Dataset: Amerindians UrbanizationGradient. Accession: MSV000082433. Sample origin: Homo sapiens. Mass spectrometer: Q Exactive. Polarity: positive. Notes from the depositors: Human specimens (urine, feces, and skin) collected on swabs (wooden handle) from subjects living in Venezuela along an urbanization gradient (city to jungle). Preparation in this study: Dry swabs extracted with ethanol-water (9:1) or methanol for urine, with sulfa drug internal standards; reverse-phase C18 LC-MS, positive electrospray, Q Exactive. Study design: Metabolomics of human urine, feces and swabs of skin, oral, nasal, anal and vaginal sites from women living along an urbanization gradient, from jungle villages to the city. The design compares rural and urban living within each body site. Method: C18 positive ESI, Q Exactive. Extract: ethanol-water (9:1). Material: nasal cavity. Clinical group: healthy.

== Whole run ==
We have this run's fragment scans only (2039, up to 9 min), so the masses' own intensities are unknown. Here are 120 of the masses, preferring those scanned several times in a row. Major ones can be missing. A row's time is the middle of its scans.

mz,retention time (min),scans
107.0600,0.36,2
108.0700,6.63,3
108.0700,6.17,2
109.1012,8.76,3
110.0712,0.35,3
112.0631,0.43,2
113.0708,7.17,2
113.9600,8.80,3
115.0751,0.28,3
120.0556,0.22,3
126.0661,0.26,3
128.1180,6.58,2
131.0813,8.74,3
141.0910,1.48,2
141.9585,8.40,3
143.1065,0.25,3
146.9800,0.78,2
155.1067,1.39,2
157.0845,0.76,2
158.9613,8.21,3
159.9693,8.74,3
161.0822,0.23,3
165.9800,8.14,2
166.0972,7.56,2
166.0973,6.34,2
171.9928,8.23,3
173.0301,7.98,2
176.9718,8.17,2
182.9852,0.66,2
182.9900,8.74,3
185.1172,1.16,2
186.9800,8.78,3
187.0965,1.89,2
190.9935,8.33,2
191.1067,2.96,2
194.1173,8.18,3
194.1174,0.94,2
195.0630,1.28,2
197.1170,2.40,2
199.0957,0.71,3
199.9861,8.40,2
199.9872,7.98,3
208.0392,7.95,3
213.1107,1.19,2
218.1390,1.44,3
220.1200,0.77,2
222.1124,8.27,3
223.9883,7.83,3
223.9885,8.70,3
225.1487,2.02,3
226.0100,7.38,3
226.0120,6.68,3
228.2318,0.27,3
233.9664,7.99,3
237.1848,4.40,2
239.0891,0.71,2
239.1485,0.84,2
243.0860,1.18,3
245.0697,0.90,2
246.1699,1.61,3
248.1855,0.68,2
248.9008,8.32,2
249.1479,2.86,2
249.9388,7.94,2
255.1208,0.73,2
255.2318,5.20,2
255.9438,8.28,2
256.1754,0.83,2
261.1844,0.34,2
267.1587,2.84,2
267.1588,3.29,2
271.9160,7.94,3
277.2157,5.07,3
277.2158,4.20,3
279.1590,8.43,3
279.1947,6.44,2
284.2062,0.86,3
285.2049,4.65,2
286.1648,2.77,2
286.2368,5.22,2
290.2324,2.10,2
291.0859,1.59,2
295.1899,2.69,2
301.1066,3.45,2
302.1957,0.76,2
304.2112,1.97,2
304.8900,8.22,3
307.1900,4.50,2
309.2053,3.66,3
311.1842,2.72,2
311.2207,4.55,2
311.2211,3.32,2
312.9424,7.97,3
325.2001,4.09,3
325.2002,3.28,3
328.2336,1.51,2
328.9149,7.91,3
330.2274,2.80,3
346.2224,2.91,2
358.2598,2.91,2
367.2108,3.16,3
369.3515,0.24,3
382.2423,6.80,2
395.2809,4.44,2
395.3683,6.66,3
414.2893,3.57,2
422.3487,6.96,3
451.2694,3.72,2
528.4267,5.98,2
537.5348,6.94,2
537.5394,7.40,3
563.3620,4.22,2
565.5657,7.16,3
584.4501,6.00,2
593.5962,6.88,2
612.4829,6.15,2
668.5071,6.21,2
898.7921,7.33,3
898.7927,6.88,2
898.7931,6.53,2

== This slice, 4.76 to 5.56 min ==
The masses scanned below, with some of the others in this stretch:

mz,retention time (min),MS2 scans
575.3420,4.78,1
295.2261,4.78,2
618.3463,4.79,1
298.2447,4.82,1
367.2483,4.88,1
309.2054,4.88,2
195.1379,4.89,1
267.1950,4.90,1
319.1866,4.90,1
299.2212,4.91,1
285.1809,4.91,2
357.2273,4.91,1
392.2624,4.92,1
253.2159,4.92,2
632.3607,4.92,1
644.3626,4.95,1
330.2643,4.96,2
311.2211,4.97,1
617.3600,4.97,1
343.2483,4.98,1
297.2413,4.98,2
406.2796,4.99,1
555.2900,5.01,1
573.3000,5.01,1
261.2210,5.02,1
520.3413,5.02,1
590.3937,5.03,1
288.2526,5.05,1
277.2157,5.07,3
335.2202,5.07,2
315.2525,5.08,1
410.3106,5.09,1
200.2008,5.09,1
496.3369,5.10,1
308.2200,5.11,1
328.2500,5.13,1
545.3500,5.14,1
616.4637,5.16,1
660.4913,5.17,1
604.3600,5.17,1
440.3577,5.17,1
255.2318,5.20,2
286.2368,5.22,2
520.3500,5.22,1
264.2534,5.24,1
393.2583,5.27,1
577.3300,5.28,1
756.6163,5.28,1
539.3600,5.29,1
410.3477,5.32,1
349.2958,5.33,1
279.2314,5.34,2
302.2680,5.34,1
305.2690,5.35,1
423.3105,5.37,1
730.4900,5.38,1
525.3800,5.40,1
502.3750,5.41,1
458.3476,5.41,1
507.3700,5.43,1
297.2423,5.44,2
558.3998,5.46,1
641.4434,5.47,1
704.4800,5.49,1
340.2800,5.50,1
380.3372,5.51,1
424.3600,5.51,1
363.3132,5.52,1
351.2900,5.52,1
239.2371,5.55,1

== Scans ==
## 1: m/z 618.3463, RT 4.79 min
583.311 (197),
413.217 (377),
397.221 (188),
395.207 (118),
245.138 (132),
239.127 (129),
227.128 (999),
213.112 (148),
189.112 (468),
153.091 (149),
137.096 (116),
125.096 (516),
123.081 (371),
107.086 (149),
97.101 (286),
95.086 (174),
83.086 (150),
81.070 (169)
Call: Losses from the precursor: H2O + NH3 to 583.311. Low-mass fragments fit 107.086 C8H11+, 97.101 C7H13+, 95.086 C7H11+, 83.086 C6H11+, 81.070 C6H9+. Candidate ion formulas, none certain: C30H52NO12+ 0.20.

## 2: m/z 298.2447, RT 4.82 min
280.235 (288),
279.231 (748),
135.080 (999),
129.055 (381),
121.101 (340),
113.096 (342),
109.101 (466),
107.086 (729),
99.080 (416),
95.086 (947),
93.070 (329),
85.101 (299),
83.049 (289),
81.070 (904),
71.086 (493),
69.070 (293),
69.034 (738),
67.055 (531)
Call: Low-mass fragments fit 95.086 C7H11+, 93.070 C7H9+, 85.101 C6H13+, 83.049 C5H7O+, 81.070 C6H9+, 71.086 C5H11+, 69.070 C5H9+, 69.034 C4H5O+, 67.055 C5H7+.

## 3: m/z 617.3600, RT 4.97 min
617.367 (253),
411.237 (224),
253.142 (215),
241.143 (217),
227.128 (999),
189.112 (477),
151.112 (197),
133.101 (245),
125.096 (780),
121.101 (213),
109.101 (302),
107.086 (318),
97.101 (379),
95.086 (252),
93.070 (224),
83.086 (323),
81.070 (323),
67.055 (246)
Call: Low-mass fragments fit 109.101 C8H13+, 107.086 C8H11+, 97.101 C7H13+, 95.086 C7H11+, 93.070 C7H9+, 83.086 C6H11+, 81.070 C6H9+, 67.055 C5H7+. Candidate ion formulas, none certain: C35H54O7P+ 0.33.

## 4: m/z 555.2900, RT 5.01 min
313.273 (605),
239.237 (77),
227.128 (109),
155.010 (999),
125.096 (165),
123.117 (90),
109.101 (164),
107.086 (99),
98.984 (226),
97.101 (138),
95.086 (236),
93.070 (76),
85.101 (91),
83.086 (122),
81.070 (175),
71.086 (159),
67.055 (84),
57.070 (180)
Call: Probably LPI 16:0, C25H49O12P, as [M+H-H2O]+.
Assigned peaks: m/z 57.070 C4H9+; m/z 67.055 C5H7+; m/z 71.086 C5H11+; m/z 81.070 C6H9+; m/z 83.086 C6H11+; m/z 85.101 C6H13+; m/z 93.070 C7H9+; m/z 95.086 C7H11+; m/z 97.101 C7H13+; m/z 98.984 H4O4P+; m/z 107.086 C8H11+; m/z 109.101 C8H13+; m/z 123.117 C9H15+; m/z 155.010 C3H8O5P+; m/z 227.128 C12H19O4+; m/z 239.237 C16H31O+; m/z 313.273 C19H37O3+

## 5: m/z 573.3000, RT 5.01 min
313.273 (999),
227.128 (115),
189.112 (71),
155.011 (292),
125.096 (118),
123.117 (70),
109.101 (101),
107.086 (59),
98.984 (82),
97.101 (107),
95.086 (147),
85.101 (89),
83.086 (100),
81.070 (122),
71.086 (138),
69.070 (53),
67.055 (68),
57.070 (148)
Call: Comes out with scan 4, and together they fit one molecule, C25H49O12P, as [M+H-H2O]+ there and [M+H]+ here. Without that clue: Low-mass fragments fit 123.117 C9H15+, 109.101 C8H13+, 107.086 C8H11+, 97.101 C7H13+, 95.086 C7H11+, 85.101 C6H13+, 83.086 C6H11+, 81.070 C6H9+, 71.086 C5H11+, 69.070 C5H9+, 67.055 C5H7+, 57.070 C4H9+.

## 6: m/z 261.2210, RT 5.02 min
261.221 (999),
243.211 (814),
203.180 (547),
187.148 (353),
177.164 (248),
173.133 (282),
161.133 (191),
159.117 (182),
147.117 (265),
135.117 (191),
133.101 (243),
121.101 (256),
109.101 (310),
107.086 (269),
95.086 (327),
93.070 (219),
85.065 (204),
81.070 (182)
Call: Composition C18H29O+; not identified further.
Assigned peaks: m/z 81.070 C6H9+; m/z 85.065 C5H9O+; m/z 93.070 C7H9+; m/z 95.086 C7H11+; m/z 107.086 C8H11+; m/z 109.101 C8H13+; m/z 135.117 C10H15+; m/z 147.117 C11H15+; m/z 159.117 C12H15+; m/z 161.133 C12H17+; m/z 173.133 C13H17+; m/z 177.164 C13H21+; m/z 187.148 C14H19+; m/z 203.180 C15H23+; m/z 243.211 C18H27+; m/z 261.221 precursor

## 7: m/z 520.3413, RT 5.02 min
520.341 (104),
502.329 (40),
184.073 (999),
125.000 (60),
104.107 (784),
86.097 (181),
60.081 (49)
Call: Level 3: LPC 18:2 | C26H50NO7P | [M+H]+.
Assigned peaks: m/z 60.081 C3H10N+; m/z 86.097 C5H12N+; m/z 104.107 C5H14NO+; m/z 125.000 C2H6O4P+; m/z 184.073 C5H15NO4P+; m/z 520.341 precursor

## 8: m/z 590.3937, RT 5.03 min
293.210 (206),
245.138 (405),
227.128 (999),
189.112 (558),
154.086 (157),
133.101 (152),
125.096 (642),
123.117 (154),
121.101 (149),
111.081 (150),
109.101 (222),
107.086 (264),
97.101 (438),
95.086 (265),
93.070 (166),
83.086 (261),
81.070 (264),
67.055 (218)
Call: Low-mass fragments fit 123.117 C9H15+, 111.081 C7H11O+, 109.101 C8H13+, 107.086 C8H11+, 97.101 C7H13+, 95.086 C7H11+, 93.070 C7H9+, 83.086 C6H11+, 81.070 C6H9+, 67.055 C5H7+.

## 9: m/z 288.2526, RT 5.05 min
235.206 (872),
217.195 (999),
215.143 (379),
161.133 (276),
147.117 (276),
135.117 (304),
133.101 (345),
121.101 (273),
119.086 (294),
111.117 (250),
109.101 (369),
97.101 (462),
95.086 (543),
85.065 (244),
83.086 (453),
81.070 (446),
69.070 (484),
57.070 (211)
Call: Likely formula C16H30O3 ([M+NH4]+, ion C16H34NO3+).
Assigned peaks: m/z 57.070 C4H9+; m/z 69.070 C5H9+; m/z 81.070 C6H9+; m/z 83.086 C6H11+; m/z 85.065 C5H9O+; m/z 95.086 C7H11+; m/z 97.101 C7H13+; m/z 109.101 C8H13+; m/z 111.117 C8H15+; m/z 119.086 C9H11+; m/z 135.117 C10H15+; m/z 147.117 C11H15+; m/z 217.195 C16H25+; m/z 235.206 C16H27O+

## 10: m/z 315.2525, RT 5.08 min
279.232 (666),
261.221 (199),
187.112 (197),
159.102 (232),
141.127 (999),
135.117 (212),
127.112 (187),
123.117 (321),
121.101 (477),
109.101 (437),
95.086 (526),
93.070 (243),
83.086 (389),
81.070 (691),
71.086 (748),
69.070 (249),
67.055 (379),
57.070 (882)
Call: Likely formula C18H34O4 ([M+H]+, ion C18H35O4+).
Assigned peaks: m/z 57.070 C4H9+; m/z 67.055 C5H7+; m/z 69.070 C5H9+; m/z 71.086 C5H11+; m/z 81.070 C6H9+; m/z 83.086 C6H11+; m/z 93.070 C7H9+; m/z 95.086 C7H11+; m/z 109.101 C8H13+; m/z 123.117 C9H15+; m/z 127.112 C8H15O+; m/z 135.117 C10H15+; m/z 141.127 C9H17O+; m/z 159.102 C8H15O3+; m/z 261.221 C18H29O+; m/z 279.232 C18H31O2+

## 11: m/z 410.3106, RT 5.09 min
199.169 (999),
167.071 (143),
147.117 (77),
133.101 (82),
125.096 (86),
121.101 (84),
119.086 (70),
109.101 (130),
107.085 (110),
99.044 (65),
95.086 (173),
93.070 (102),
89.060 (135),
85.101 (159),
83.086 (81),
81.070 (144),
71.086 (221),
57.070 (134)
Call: Likely formula C20H40O7 ([M+NH4]+, ion C20H44NO7+).
Candidates for C20H40O7 [M+NH4]+, with the chance of each: CCCCCCCCCC(=O)OCCOCCOCCOCCOCCO: 49%; not listed: 51%
Assigned peaks: m/z 57.070 C4H9+; m/z 71.086 C5H11+; m/z 81.070 C6H9+; m/z 83.086 C6H11+; m/z 85.101 C6H13+; m/z 89.060 C4H9O2+; m/z 93.070 C7H9+; m/z 95.086 C7H11+; m/z 99.044 C5H7O2+; m/z 107.085 C8H11+; m/z 109.101 C8H13+; m/z 119.086 C9H11+; m/z 147.117 C11H15+; m/z 167.071 C9H11O3+; m/z 199.169 C12H23O2+

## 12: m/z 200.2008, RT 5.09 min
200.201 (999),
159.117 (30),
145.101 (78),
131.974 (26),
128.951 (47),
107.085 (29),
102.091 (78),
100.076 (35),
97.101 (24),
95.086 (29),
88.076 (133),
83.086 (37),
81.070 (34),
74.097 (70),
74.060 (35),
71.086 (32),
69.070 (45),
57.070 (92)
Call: Composition C12H26NO+; not identified further. This scan alone may not settle the call.
Candidates for C12H25NO [M+H]+, with the chance of each: Dodecanamide, CCCCCCCCCCCC(N)=O: 15%; not listed: 85%
Assigned peaks: m/z 57.070 C4H9+; m/z 69.070 C5H9+; m/z 71.086 C5H11+; m/z 74.060 C3H8NO+; m/z 74.097 C4H12N+; m/z 81.070 C6H9+; m/z 83.086 C6H11+; m/z 88.076 C4H10NO+; m/z 95.086 C7H11+; m/z 97.101 C7H13+; m/z 100.076 C5H10NO+; m/z 102.091 C5H12NO+; m/z 107.085 C8H11+; m/z 200.201 precursor

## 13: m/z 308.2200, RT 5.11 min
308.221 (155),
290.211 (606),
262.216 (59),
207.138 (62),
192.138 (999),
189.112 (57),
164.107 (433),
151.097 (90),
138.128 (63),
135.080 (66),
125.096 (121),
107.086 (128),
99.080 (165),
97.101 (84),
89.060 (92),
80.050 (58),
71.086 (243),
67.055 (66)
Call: Likely formula C18H29NO3 ([M+H]+, ion C18H30NO3+).
Assigned peaks: m/z 67.055 C5H7+; m/z 71.086 C5H11+; m/z 80.050 C5H6N+; m/z 97.101 C7H13+; m/z 99.080 C6H11O+; m/z 107.086 C8H11+; m/z 138.128 C9H16N+; m/z 164.107 C10H14NO+; m/z 192.138 C12H18NO+; m/z 207.138 C13H19O2+; m/z 262.216 C17H28NO+; m/z 290.211 C18H28NO2+; m/z 308.221 precursor

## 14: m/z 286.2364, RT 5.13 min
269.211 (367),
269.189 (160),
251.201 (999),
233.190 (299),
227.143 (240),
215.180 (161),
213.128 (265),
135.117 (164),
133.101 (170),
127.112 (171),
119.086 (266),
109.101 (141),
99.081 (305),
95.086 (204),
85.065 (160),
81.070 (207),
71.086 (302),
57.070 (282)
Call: Ion formula probably C16H32NO3+.
Assigned peaks: m/z 57.070 C4H9+; m/z 71.086 C5H11+; m/z 81.070 C6H9+; m/z 85.065 C5H9O+; m/z 95.086 C7H11+; m/z 99.081 C6H11O+; m/z 109.101 C8H13+; m/z 119.086 C9H11+; m/z 127.112 C8H15O+; m/z 135.117 C10H15+; m/z 215.180 C16H23+; m/z 233.190 C16H25O+; m/z 251.201 C16H27O2+; m/z 269.211 C16H29O3+

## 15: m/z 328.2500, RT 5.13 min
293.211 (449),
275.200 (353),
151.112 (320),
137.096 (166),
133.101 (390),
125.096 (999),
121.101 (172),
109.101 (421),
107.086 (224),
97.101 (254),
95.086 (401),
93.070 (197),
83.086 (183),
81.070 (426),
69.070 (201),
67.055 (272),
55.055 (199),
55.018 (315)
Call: Likely formula C18H30O4 ([M+NH4]+, ion C18H34NO4+). Class: Fatty Acyls.
Assigned peaks: m/z 55.018 C3H3O+; m/z 55.055 C4H7+; m/z 67.055 C5H7+; m/z 69.070 C5H9+; m/z 81.070 C6H9+; m/z 83.086 C6H11+; m/z 93.070 C7H9+; m/z 95.086 C7H11+; m/z 97.101 C7H13+; m/z 107.086 C8H11+; m/z 109.101 C8H13+; m/z 137.096 C9H13O+; m/z 151.112 C10H15O+; m/z 275.200 C18H27O2+; m/z 293.211 C18H29O3+

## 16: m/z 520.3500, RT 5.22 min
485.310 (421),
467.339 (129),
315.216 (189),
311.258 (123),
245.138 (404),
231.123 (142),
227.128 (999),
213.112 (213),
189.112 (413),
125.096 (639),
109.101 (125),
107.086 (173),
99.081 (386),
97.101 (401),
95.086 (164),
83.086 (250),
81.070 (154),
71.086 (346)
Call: Likely formula C26H46O9 ([M+NH4]+, ion C26H50NO9+).
Assigned peaks: m/z 71.086 C5H11+; m/z 81.070 C6H9+; m/z 83.086 C6H11+; m/z 95.086 C7H11+; m/z 97.101 C7H13+; m/z 99.081 C6H11O+; m/z 107.086 C8H11+; m/z 109.101 C8H13+; m/z 189.112 C9H17O4+; m/z 213.112 C11H17O4+; m/z 227.128 C12H19O4+; m/z 231.123 C11H19O5+; m/z 245.138 C12H21O5+; m/z 311.258 C19H35O3+; m/z 315.216 C17H31O5+; m/z 485.310 C26H45O8+

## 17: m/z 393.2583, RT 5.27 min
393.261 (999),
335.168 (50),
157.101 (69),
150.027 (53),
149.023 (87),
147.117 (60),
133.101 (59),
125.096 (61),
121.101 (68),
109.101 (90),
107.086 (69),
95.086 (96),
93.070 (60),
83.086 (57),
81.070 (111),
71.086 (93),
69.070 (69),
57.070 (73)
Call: Low-mass fragments fit 157.101 C12H13+, 147.117 C11H15+, 109.101 C8H13+, 107.086 C8H11+, 95.086 C7H11+, 93.070 C7H9+, 83.086 C6H11+, 81.070 C6H9+, 71.086 C5H11+, 69.070 C5H9+, 57.070 C4H9+. Candidate ion formulas, none certain: C18H37N2O7+ 0.40.

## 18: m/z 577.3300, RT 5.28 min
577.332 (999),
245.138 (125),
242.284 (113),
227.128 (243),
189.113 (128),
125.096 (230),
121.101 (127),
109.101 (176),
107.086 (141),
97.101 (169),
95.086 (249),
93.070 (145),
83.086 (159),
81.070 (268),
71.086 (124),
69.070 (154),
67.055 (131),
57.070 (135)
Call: Low-mass fragments fit 109.101 C8H13+, 107.086 C8H11+, 97.101 C7H13+, 95.086 C7H11+, 93.070 C7H9+, 83.086 C6H11+, 81.070 C6H9+, 71.086 C5H11+, 69.070 C5H9+, 67.055 C5H7+, 57.070 C4H9+. Candidate ion formulas, none certain: C31H49N2O6S+ 0.13.

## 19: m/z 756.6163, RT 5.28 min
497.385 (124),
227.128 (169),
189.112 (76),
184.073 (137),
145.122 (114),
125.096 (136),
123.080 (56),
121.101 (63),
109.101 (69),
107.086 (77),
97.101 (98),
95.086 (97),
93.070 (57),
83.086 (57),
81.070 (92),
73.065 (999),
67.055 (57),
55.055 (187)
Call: Low-mass fragments fit 145.122 C8H17O2+, 109.101 C8H13+, 107.086 C8H11+, 97.101 C7H13+, 95.086 C7H11+, 93.070 C7H9+, 83.086 C6H11+, 81.070 C6H9+, 73.065 C4H9O+, 67.055 C5H7+, 55.055 C4H7+. Candidate ion formulas, none certain: C47H82NO6+ 0.26.

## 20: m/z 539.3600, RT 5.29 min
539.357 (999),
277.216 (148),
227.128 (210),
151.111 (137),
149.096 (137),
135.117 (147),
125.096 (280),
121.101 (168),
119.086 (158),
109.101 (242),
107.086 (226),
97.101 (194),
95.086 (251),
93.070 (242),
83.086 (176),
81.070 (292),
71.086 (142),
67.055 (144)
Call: Ion formula probably C30H51O8+. This scan alone may not settle the call.
Assigned peaks: m/z 67.055 C5H7+; m/z 71.086 C5H11+; m/z 81.070 C6H9+; m/z 83.086 C6H11+; m/z 93.070 C7H9+; m/z 95.086 C7H11+; m/z 97.101 C7H13+; m/z 107.086 C8H11+; m/z 109.101 C8H13+; m/z 119.086 C9H11+; m/z 135.117 C10H15+; m/z 149.096 C10H13O+; m/z 151.111 C10H15O+; m/z 227.128 C12H19O4+; m/z 277.216 C18H29O2+; m/z 539.357 precursor

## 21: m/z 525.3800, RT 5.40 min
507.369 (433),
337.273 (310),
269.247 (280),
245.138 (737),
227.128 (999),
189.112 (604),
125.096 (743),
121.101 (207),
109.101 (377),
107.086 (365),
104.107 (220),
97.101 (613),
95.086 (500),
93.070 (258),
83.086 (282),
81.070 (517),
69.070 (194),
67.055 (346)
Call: Ion formula probably C30H53O7+.
Assigned peaks: m/z 67.055 C5H7+; m/z 69.070 C5H9+; m/z 81.070 C6H9+; m/z 83.086 C6H11+; m/z 93.070 C7H9+; m/z 95.086 C7H11+; m/z 97.101 C7H13+; m/z 107.086 C8H11+; m/z 109.101 C8H13+; m/z 189.112 C9H17O4+; m/z 227.128 C12H19O4+; m/z 245.138 C12H21O5+; m/z 269.247 C17H33O2+; m/z 337.273 C21H37O3+; m/z 507.369 C30H51O6+

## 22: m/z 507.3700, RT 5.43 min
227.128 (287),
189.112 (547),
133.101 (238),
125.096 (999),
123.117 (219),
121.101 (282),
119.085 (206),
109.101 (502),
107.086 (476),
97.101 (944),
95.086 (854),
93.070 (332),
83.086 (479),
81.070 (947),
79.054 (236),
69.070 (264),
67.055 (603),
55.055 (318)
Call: Ion formula probably C30H51O6+.
Assigned peaks: m/z 55.055 C4H7+; m/z 67.055 C5H7+; m/z 69.070 C5H9+; m/z 79.054 C6H7+; m/z 81.070 C6H9+; m/z 83.086 C6H11+; m/z 93.070 C7H9+; m/z 95.086 C7H11+; m/z 97.101 C7H13+; m/z 107.086 C8H11+; m/z 109.101 C8H13+; m/z 119.085 C9H11+; m/z 123.117 C9H15+; m/z 189.112 C9H17O4+; m/z 227.128 C12H19O4+

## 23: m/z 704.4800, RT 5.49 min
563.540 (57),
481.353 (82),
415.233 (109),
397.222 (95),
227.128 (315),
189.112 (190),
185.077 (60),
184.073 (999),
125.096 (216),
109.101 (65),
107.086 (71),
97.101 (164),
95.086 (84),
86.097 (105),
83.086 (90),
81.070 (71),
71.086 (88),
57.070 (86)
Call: Low-mass fragments fit 109.101 C8H13+, 107.086 C8H11+, 97.101 C7H13+, 95.086 C7H11+, 86.097 C5H12N+, 83.086 C6H11+, 81.070 C6H9+, 71.086 C5H11+, 57.070 C4H9+.

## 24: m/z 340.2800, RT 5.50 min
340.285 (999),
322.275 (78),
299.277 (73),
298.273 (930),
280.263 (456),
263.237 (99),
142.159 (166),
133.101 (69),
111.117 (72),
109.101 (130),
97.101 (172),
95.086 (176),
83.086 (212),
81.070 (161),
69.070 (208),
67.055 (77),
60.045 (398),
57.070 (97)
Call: Low-mass fragments fit 142.159 C9H20N+, 111.117 C8H15+, 109.101 C8H13+, 97.101 C7H13+, 95.086 C7H11+, 83.086 C6H11+, 81.070 C6H9+, 69.070 C5H9+, 67.055 C5H7+, 60.045 C2H6NO+, 57.070 C4H9+.

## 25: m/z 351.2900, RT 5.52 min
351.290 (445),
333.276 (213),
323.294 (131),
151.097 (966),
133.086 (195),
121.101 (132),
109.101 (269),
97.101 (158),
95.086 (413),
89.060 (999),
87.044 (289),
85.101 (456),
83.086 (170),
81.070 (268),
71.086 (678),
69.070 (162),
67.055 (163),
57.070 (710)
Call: Ion formula probably C22H39O3+. This scan alone may not settle the call.
Assigned peaks: m/z 57.070 C4H9+; m/z 67.055 C5H7+; m/z 69.070 C5H9+; m/z 71.086 C5H11+; m/z 81.070 C6H9+; m/z 83.086 C6H11+; m/z 85.101 C6H13+; m/z 87.044 C4H7O2+; m/z 95.086 C7H11+; m/z 97.101 C7H13+; m/z 109.101 C8H13+; m/z 323.294 C21H39O2+; m/z 351.290 precursor

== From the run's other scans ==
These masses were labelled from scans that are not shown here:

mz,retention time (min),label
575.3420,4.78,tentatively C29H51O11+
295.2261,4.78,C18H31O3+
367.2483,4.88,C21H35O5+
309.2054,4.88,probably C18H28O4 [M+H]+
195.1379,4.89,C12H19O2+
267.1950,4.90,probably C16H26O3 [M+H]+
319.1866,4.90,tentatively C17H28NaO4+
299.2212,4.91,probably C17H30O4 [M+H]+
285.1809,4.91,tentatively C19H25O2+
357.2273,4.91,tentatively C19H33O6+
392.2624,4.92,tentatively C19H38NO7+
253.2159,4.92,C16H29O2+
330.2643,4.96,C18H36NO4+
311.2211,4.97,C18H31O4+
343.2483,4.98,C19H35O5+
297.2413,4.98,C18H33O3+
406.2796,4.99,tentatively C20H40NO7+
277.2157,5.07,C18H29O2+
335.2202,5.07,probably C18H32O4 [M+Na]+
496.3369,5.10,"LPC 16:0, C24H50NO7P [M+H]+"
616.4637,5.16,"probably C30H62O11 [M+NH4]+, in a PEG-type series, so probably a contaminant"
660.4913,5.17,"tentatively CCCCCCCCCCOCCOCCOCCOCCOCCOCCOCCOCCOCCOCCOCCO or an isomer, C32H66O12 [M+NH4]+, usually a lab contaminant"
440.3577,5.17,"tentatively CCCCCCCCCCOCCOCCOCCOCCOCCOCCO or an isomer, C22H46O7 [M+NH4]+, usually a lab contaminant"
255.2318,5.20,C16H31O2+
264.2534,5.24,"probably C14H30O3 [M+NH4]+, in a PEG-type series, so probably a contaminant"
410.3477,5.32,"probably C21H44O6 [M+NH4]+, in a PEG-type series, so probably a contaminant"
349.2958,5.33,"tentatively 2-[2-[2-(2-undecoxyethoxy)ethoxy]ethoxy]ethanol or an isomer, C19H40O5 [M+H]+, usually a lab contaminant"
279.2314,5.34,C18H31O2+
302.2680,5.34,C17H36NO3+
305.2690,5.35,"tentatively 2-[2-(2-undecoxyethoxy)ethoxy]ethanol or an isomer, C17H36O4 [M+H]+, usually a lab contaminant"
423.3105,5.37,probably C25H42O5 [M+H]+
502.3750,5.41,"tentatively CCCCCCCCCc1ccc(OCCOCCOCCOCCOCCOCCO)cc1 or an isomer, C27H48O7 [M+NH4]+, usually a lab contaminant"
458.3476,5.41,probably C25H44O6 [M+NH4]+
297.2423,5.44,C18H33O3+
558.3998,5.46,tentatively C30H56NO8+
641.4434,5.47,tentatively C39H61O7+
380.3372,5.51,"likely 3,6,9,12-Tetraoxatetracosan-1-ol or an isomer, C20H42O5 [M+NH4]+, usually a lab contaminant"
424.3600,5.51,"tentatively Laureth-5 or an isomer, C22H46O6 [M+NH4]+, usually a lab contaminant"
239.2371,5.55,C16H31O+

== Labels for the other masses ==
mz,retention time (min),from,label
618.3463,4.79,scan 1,not assigned
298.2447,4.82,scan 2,not assigned
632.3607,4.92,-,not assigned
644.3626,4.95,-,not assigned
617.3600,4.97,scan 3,not assigned
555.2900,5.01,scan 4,"likely LPI 16:0, C25H49O12P [M+H-H2O]+"
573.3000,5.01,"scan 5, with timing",probably [M+H]+ of the molecule that gives 555.2900 (likely LPI 16:0)
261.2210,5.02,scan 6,C18H29O+
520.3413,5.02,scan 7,"LPC 18:2, C26H50NO7P [M+H]+"
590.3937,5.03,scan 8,not assigned
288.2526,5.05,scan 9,probably C16H30O3 [M+NH4]+
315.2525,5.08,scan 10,probably C18H34O4 [M+H]+
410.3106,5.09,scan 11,probably C20H40O7 [M+NH4]+
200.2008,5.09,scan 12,probably C12H26NO+
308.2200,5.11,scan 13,probably C18H29NO3 [M+H]+
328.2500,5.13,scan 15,probably C18H30O4 [M+NH4]+
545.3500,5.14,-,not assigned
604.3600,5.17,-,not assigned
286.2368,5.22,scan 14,tentatively C16H32NO3+
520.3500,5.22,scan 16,probably C26H46O9 [M+NH4]+
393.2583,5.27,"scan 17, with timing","probably [M+2Na-H]+ of the molecule that gives 349.2958 (C19H40O5), usually a lab contaminant"
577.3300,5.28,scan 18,not assigned
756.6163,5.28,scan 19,not assigned
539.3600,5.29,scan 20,tentatively C30H51O8+
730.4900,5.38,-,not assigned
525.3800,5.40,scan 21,tentatively C30H53O7+
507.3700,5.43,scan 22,tentatively C30H51O6+
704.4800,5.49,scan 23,not assigned
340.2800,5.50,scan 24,not assigned
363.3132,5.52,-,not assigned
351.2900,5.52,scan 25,tentatively C22H39O3+

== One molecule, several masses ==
- At 5.01 min, 2 masses probably come from one molecule, likely LPI 16:0 (C25H49O12P): 555.2900 [M+H-H2O]+ and 573.3000 [M+H]+.
- At 5.33 min, 2 masses probably come from one molecule, tentatively 2-[2-[2-(2-undecoxyethoxy)ethoxy]ethoxy]ethanol or an isomer (C19H40O5), usually a lab contaminant: 349.2958 [M+H]+ and 393.2583 [M+2Na-H]+.